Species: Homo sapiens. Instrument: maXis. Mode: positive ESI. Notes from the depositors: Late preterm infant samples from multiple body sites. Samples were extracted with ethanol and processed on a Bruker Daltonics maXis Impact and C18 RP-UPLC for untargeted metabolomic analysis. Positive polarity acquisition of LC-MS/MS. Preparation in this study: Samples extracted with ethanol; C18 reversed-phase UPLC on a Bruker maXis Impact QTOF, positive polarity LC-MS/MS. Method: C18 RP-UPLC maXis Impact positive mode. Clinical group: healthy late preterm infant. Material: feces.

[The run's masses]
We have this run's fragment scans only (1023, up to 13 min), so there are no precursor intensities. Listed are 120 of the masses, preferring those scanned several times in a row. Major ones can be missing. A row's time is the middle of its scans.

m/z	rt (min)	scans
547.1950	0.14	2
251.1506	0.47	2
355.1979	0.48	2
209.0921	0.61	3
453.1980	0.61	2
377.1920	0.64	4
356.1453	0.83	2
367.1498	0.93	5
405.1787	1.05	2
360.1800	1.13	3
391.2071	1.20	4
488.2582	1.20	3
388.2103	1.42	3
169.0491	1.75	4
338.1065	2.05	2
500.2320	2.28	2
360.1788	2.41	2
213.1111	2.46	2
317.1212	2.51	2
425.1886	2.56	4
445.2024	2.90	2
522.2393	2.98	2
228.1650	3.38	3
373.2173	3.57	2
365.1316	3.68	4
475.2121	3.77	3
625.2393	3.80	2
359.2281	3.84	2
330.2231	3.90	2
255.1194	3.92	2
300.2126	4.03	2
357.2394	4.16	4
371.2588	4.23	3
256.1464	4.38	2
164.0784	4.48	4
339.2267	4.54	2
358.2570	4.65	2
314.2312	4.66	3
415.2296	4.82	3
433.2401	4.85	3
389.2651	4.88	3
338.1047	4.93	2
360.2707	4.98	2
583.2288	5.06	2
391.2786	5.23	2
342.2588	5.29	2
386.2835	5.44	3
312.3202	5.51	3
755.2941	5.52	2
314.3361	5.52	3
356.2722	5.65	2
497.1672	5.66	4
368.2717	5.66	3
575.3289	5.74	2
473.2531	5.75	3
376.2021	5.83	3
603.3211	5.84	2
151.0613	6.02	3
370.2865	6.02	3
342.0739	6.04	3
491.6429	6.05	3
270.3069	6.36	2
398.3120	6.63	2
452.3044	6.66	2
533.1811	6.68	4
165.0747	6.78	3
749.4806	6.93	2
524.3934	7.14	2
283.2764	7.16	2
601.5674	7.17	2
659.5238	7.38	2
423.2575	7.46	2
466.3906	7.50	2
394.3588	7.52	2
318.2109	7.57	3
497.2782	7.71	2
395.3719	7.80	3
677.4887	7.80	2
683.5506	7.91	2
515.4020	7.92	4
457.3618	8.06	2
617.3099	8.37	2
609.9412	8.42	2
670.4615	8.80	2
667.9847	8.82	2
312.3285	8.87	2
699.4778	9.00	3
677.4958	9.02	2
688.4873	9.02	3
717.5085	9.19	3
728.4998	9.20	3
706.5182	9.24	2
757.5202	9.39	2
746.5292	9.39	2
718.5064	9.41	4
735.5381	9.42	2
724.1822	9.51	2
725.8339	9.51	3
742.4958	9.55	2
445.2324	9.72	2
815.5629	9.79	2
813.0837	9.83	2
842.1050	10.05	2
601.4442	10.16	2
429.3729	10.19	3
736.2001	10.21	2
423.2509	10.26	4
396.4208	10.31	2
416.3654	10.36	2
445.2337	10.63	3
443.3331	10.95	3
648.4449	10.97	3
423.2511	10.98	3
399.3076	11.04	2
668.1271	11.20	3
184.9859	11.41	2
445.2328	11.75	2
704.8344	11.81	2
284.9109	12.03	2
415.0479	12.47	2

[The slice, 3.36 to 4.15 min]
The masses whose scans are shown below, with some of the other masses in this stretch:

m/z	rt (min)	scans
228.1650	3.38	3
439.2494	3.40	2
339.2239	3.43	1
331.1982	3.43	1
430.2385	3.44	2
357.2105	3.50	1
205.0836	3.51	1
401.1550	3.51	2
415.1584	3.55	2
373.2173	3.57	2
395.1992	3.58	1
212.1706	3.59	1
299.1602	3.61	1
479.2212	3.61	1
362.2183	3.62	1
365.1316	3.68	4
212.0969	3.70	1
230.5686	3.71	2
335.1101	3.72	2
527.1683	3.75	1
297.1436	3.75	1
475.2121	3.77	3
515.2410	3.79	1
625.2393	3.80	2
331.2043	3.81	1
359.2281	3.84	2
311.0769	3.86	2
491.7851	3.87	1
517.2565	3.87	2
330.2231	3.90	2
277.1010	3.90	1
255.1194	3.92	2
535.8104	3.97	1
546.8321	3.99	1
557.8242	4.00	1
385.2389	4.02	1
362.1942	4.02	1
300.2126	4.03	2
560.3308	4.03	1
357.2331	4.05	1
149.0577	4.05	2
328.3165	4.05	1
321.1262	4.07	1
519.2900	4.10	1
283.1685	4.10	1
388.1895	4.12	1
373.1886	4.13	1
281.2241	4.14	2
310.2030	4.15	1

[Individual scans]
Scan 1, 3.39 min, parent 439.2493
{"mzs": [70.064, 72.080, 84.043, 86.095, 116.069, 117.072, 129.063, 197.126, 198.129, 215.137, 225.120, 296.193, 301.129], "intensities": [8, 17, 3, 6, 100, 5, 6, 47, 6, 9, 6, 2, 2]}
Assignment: Small ions: 116.069 C5H10NO2+, 86.095 C5H12N+, 72.080 C4H10N+, 70.064 C4H8N+.

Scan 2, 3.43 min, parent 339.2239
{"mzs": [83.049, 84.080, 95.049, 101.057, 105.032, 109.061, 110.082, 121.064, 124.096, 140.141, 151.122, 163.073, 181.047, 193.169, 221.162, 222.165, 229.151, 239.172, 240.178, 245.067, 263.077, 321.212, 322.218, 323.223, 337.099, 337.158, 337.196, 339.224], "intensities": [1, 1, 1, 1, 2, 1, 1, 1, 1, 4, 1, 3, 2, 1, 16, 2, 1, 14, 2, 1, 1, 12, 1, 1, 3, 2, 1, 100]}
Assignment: Mass differences fit H2O to 321.212. Small ions: 140.141 C9H18N+.

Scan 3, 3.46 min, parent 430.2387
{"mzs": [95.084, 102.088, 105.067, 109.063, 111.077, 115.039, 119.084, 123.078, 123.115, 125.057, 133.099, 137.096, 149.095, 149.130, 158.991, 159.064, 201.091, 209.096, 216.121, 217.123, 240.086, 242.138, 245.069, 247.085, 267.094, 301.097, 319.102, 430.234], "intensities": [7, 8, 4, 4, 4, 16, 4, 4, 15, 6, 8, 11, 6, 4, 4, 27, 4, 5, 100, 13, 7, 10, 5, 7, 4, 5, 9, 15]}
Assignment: Ion formula probably C21H36NO8+. A better scan would help confirm this. Confidence 0.73.
Chance of each structure for C21H35NO8 [M+H]+: COC(=O)CCC(=O)OCCN1C(C)(C)CC(OC(=O)CCC(=O)OC)CC1(C)C: 0.22 | CC1(C)CC(OC(=O)CCCC(=O)O)CC(C)(C)N1CCOC(=O)CCCC(=O)O (in silico): 0.04 | not listed: 0.74
Assigned peaks: 95.084 = C7H11+ | 109.063 = C7H9O+ | 115.039 = C5H7O3+ | 119.084 = C9H11+ | 123.115 = C9H15+ | 133.099 = C10H13+ | 137.096 = C9H13O+ | 149.095 = C10H13O+ | 149.130 = C11H17+ | 158.991 = C5H3O6+ | 159.064 = C7H11O4+ | 201.091 = C13H13O2+ | 209.096 = C15H13O+ | 216.121 = C10H18NO4+ | 240.086 = C11H14NO5+ | 242.138 = C12H20NO4+

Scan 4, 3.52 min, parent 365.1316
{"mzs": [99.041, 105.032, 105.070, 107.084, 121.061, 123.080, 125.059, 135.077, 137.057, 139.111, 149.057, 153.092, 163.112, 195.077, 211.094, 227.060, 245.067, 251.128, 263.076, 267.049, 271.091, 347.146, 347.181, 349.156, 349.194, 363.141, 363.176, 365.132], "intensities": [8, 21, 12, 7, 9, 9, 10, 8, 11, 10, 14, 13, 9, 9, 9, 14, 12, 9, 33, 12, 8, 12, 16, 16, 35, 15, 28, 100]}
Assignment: Ion formula probably C20H22NaO5+. A better scan would help confirm this.

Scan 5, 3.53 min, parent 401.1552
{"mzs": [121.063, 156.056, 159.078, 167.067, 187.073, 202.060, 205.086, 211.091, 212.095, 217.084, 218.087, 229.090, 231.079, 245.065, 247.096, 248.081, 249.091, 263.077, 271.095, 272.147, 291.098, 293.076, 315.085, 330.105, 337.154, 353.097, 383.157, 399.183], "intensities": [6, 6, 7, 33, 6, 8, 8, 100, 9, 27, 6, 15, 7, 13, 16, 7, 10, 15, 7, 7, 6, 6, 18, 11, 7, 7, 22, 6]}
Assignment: Ion formula probably C22H25O7+. Much of the strong signal is not assigned to this ion.

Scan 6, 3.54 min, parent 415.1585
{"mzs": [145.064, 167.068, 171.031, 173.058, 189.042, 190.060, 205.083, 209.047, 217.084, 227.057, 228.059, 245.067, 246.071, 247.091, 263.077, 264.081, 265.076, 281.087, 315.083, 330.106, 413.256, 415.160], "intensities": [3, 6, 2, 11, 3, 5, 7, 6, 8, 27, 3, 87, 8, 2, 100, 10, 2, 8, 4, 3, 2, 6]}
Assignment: Reads as metal adduct ion. Confidence 0.81.

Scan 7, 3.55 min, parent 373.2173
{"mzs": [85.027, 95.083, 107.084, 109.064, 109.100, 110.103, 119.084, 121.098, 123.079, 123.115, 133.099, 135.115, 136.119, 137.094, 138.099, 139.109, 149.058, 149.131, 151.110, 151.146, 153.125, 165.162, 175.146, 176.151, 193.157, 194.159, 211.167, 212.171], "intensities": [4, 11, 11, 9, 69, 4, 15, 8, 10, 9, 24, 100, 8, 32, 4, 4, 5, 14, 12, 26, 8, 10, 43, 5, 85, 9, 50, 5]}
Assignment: Ion C19H33O7+, likely [M+H]+ of C19H32O7; structure open. Confidence 0.98. Class: Fatty Acyls.
Chance of each structure for C19H32O7 [M+H]+: CC1=CC(=O)CC(C)(C)C1CCC(C)OC1OC(CO)C(O)C(O)C1O: 0.12 | not listed: 0.88
Assigned peaks: 85.027 = C4H5O2+ | 107.084 = C8H11+ | 109.064 = C7H9O+ | 109.100 = C8H13+ | 119.084 = C9H11+ | 123.079 = C8H11O+ | 123.115 = C9H15+ | 133.099 = C10H13+ | 135.115 = C10H15+ | 137.094 = C9H13O+ | 149.058 = C9H9O2+ | 149.131 = C11H17+ | 151.110 = C10H15O+ | 151.146 = C11H19+ | 153.125 = C10H17O+ | 165.162 = C12H21+ | 175.146 = C13H19+ | 193.157 = C13H21O+ | 211.167 = C13H23O2+

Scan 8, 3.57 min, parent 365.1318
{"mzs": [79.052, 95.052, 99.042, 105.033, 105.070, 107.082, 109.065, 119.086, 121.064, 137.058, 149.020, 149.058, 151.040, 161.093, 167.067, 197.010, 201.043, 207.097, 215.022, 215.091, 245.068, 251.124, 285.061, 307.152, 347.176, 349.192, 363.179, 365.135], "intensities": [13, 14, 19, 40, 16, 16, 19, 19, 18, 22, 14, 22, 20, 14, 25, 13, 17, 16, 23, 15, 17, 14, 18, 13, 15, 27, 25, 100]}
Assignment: [M+Na]+ of C20H22O5; a weak lead is Di(propylene glycol) dibenzoate, CC(COCC(C)OC(=O)c1ccccc1)OC(=O)c1ccccc1 or something close to it. A better scan would help confirm this. Confidence 0.52.
Chance of each structure for C20H22O5 [M+Na]+: Di(propylene glycol) dibenzoate, CC(COCC(C)OC(=O)c1ccccc1)OC(=O)c1ccccc1: 0.09 | 3-(3-benzoyloxypropoxy)propyl benzoate, O=C(OCCCOCCCOC(=O)c1ccccc1)c1ccccc1: 0.05 | 2-(2-benzoyloxypropoxy)propyl benzoate, CC(COC(=O)c1ccccc1)OCC(C)OC(=O)c1ccccc1: 0.03 | [2-(benzoyloxymethyl)-2-(hydroxymethyl)butyl] benzoate, CCC(CO)(COC(=O)c1ccccc1)COC(=O)c1ccccc1: 0.03 | not listed: 0.80
Assigned peaks: 105.070 = C8H9+ | 109.065 = C7H9O+ | 119.086 = C9H11+ | 149.020 = C6H6NaO3+ | 151.040 = C8H7O3+ | 161.093 = C9H14NaO+ | 167.067 = C7H12NaO3+ | 207.097 = C10H16NaO3+ | 365.135 = precursor

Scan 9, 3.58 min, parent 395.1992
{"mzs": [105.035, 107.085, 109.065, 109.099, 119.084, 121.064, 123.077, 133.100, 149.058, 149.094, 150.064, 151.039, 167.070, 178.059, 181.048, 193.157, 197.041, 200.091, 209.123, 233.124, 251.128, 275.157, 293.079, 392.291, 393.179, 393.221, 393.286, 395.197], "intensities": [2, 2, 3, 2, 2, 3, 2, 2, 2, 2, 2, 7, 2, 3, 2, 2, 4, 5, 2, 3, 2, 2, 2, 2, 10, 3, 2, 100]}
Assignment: Elutes with scan 7, and the two masses fit one molecule, C19H32O7, as [M+H]+ there and [M+Na]+ here. Without that clue: Candidate ion formulas, none certain: C20H31N2O4S+ 0.10.

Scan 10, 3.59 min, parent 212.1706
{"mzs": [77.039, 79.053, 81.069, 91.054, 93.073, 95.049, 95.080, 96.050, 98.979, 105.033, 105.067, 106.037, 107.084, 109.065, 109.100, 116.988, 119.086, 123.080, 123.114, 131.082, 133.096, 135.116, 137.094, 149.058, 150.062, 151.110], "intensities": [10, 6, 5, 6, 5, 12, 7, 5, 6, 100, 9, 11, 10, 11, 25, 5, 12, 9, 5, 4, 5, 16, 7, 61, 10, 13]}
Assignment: Ion formula probably C13H23O2+. The selected precursor is its M+1 isotope peak.

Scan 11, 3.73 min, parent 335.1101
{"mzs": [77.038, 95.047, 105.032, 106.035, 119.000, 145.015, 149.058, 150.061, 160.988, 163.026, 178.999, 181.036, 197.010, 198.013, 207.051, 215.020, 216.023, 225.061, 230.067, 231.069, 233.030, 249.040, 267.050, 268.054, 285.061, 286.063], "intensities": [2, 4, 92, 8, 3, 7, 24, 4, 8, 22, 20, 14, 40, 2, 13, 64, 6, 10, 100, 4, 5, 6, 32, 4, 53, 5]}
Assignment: Reads as metal adduct ion. Confidence 0.52.

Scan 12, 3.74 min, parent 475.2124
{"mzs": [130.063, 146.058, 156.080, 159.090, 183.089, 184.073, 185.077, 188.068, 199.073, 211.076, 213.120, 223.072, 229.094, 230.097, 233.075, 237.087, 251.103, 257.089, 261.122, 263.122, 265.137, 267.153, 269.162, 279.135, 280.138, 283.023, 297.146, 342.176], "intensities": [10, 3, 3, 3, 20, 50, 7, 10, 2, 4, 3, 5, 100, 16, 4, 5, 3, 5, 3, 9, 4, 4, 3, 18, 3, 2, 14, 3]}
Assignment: Candidate ion formulas, none certain: C17H35N2O13+ 0.11.

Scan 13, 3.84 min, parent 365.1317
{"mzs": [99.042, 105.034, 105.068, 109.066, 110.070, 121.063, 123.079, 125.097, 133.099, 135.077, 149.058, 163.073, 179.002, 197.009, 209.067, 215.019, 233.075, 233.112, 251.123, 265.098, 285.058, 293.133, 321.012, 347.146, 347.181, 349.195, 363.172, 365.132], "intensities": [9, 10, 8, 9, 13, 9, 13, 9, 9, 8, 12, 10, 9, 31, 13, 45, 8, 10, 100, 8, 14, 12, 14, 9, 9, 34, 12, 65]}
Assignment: Ion formula probably C20H22NaO5+. A better scan would help confirm this.

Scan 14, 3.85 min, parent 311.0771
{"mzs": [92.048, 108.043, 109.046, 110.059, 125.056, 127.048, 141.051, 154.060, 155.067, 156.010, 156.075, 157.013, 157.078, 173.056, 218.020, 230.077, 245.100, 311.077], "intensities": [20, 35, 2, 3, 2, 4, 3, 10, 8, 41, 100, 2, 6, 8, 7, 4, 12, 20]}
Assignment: [M+H]+ of C12H14N4O4S, probably Sulfadimethoxine, COc1cc(NS(=O)(=O)c2ccc(N)cc2)nc(OC)n1. Confidence 0.73. Class: Benzene and substituted derivatives. A better scan would help confirm this.
Chance of each structure for C12H14N4O4S [M+H]+: Sulfadimethoxine, COc1cc(NS(=O)(=O)c2ccc(N)cc2)nc(OC)n1: 0.73 | sulphamoprine, COc1cc(OC)nc(NS(=O)(=O)c2ccc(N)cc2)n1: 0.08 | Sulfadoxine, COc1ncnc(NS(=O)(=O)c2ccc(N)cc2)c1OC: 0.05 | not listed: 0.14
Assigned peaks: 92.048 = C6H6N+ (*c1ccc(N)cc1) | 154.060 = C6H8N3O2+ (*Nc1cc(OC)nc(OC)n1) | 156.075 = C6H10N3O2+ (*Nc1cc(OC)nc(OC)n1) | 173.056 = C6H9N2O4+ | 245.100 = C12H13N4O2+ (loss of H2O2S) | 311.077 = precursor

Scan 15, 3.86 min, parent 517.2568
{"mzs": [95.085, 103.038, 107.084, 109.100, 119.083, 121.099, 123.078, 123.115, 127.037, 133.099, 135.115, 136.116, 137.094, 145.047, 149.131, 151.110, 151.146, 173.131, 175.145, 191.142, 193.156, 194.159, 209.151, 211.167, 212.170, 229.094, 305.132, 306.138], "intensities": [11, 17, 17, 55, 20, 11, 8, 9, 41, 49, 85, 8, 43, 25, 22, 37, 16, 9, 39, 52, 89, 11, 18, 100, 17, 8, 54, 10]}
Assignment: Ion formula probably C25H39O11+. The selected precursor is its M+2 isotope peak. Confidence 0.64.

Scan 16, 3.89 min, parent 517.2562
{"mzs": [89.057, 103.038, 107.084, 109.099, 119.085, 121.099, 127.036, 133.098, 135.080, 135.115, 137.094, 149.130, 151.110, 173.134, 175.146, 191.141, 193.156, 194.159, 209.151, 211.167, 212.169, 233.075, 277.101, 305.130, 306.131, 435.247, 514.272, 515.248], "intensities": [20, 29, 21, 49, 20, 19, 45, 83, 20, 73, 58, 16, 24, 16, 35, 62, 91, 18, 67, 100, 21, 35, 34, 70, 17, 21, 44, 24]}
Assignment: Ion formula C25H39O11+; adduct and structure open. The selected precursor is its M+2 isotope peak. Confidence 0.94.

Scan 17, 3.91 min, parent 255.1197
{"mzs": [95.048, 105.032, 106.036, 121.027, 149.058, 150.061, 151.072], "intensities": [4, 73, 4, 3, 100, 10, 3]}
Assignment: [M+H]+ of C13H18O5, probably 2-[2-(2-hydroxyethoxy)ethoxy]ethyl benzoate, O=C(OCCOCCOCCO)c1ccccc1. Confidence 0.79. Class: Benzene and substituted derivatives.
Chance of each structure for C13H18O5 [M+H]+: 2-[2-(2-hydroxyethoxy)ethoxy]ethyl benzoate, O=C(OCCOCCOCCO)c1ccccc1: 0.79 | not listed: 0.21
Assigned peaks: 95.048 = C6H7O+ | 105.032 = C7H5O+ benzoyl | 149.058 = C9H9O2+ (*CCOC(=O)c1ccccc1)

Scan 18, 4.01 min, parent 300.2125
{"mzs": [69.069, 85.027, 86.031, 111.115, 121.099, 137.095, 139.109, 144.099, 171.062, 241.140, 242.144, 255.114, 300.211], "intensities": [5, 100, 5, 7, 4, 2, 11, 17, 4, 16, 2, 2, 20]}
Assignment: Mass differences fit C3H9N to 241.140. Small ions: 111.115 C8H15+.

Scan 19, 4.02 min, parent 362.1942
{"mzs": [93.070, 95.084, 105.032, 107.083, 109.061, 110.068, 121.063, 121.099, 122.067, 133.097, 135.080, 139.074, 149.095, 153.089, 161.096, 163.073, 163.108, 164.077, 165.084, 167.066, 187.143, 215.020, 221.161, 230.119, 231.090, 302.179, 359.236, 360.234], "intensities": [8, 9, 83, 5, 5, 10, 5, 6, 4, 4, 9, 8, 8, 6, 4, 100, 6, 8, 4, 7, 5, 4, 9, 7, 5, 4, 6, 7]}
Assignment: Ion formula probably C18H29NNaO5+. Another ion of the same compound would help confirm this. Confidence 0.70.
Assigned peaks: 93.070 = C7H9+ | 109.061 = C5H10NaO+ | 161.096 = C11H13O+ | 163.108 = C9H16NaO+ | 167.066 = C7H12NaO3+

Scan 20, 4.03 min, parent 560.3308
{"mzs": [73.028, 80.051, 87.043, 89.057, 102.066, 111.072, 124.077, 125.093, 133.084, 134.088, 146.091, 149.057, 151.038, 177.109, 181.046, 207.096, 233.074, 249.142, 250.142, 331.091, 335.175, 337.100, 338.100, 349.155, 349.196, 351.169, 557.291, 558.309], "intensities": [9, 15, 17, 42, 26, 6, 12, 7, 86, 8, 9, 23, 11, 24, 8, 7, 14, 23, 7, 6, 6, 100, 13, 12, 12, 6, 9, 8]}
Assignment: Small ions: 87.043 C4H7O2+, 73.028 C3H5O2+.

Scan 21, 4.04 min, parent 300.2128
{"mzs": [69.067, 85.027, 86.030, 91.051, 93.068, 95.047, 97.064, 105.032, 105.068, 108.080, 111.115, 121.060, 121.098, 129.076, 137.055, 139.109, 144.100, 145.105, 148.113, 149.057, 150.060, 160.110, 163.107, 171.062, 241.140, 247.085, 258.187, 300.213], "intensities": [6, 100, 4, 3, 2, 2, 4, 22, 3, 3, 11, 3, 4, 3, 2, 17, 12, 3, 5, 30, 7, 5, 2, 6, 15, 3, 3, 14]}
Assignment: Mass differences fit C3H9N to 241.140. Small ions: 111.115 C8H15+.

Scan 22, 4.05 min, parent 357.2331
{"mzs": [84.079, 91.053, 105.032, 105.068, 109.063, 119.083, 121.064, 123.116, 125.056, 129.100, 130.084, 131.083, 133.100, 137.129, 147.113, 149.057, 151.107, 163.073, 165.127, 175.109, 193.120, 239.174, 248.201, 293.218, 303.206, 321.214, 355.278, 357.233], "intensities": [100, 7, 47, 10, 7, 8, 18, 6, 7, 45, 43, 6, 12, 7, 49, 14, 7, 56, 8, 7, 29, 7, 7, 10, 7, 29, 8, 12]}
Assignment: Mass differences fit 2 H2O to 321.214. Small ions: 84.079 C5H10N+. Possible markers: 84.079 (lysine or pipecolate immonium).

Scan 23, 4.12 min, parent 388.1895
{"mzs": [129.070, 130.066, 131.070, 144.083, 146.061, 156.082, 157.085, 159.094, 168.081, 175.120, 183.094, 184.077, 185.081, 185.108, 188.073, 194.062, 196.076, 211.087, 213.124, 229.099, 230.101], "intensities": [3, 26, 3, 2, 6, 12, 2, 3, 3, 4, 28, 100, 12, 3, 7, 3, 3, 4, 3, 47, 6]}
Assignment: Candidate ion formulas, none certain: C18H31NO6P+ 0.17; C17H30N3O5S+ 0.14.

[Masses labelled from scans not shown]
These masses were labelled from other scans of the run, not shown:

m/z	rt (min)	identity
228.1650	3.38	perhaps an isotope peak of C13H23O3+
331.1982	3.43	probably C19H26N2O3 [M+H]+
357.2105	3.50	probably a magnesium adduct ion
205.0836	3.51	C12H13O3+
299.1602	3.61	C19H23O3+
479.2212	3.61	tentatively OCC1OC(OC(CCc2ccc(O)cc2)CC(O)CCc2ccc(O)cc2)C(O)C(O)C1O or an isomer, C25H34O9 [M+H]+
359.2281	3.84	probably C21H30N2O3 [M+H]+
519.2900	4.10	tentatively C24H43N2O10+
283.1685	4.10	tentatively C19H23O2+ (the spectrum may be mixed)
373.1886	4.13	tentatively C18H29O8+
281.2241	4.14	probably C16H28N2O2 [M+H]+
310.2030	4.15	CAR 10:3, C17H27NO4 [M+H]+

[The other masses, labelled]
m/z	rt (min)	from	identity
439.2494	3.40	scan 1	unknown
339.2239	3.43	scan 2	unknown
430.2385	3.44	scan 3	tentatively C21H36NO8+
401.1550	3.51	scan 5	tentatively C22H25O7+ (the spectrum may be mixed)
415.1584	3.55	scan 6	probably a metal adduct ion
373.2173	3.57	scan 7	probably C19H32O7 [M+H]+
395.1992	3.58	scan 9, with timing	probably [M+Na]+ of the molecule that gives 373.2173 (C19H32O7)
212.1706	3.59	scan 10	perhaps an isotope peak of C13H23O2+
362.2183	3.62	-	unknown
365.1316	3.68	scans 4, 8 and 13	tentatively Di(propylene glycol) dibenzoate or an isomer, C20H22O5 [M+Na]+, usually a lab contaminant
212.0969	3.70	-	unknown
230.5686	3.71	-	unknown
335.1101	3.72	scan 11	probably a metal adduct ion
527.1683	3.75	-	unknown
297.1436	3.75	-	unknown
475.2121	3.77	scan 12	unknown
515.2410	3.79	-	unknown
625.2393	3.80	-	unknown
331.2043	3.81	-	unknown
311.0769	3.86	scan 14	likely Sulfadimethoxine, C12H14N4O4S [M+H]+, often an added standard
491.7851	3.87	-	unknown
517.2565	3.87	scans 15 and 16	perhaps an isotope peak of C25H39O11+
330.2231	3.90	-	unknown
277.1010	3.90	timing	probably [M+Na]+ of the molecule that gives 255.1194 (likely 2-[2-(2-hydroxyethoxy)ethoxy]ethyl benzoate), usually a lab contaminant
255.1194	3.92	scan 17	likely 2-[2-(2-hydroxyethoxy)ethoxy]ethyl benzoate, C13H18O5 [M+H]+, usually a lab contaminant
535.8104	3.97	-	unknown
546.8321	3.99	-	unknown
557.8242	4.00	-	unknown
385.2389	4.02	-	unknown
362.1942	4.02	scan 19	tentatively C18H29NNaO5+
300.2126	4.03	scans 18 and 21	unknown
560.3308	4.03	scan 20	unknown
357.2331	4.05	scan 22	unknown
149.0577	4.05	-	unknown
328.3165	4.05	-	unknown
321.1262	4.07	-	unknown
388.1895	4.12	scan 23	unknown

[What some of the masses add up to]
- At 3.57 min, 2 masses probably come from one molecule, C19H32O7: 373.2173 [M+H]+ and 395.1992 [M+Na]+.
- At 3.92 min, 2 masses probably come from one molecule, likely 2-[2-(2-hydroxyethoxy)ethoxy]ethyl benzoate (C13H18O5), usually a lab contaminant: 255.1194 [M+H]+ and 277.1010 [M+Na]+.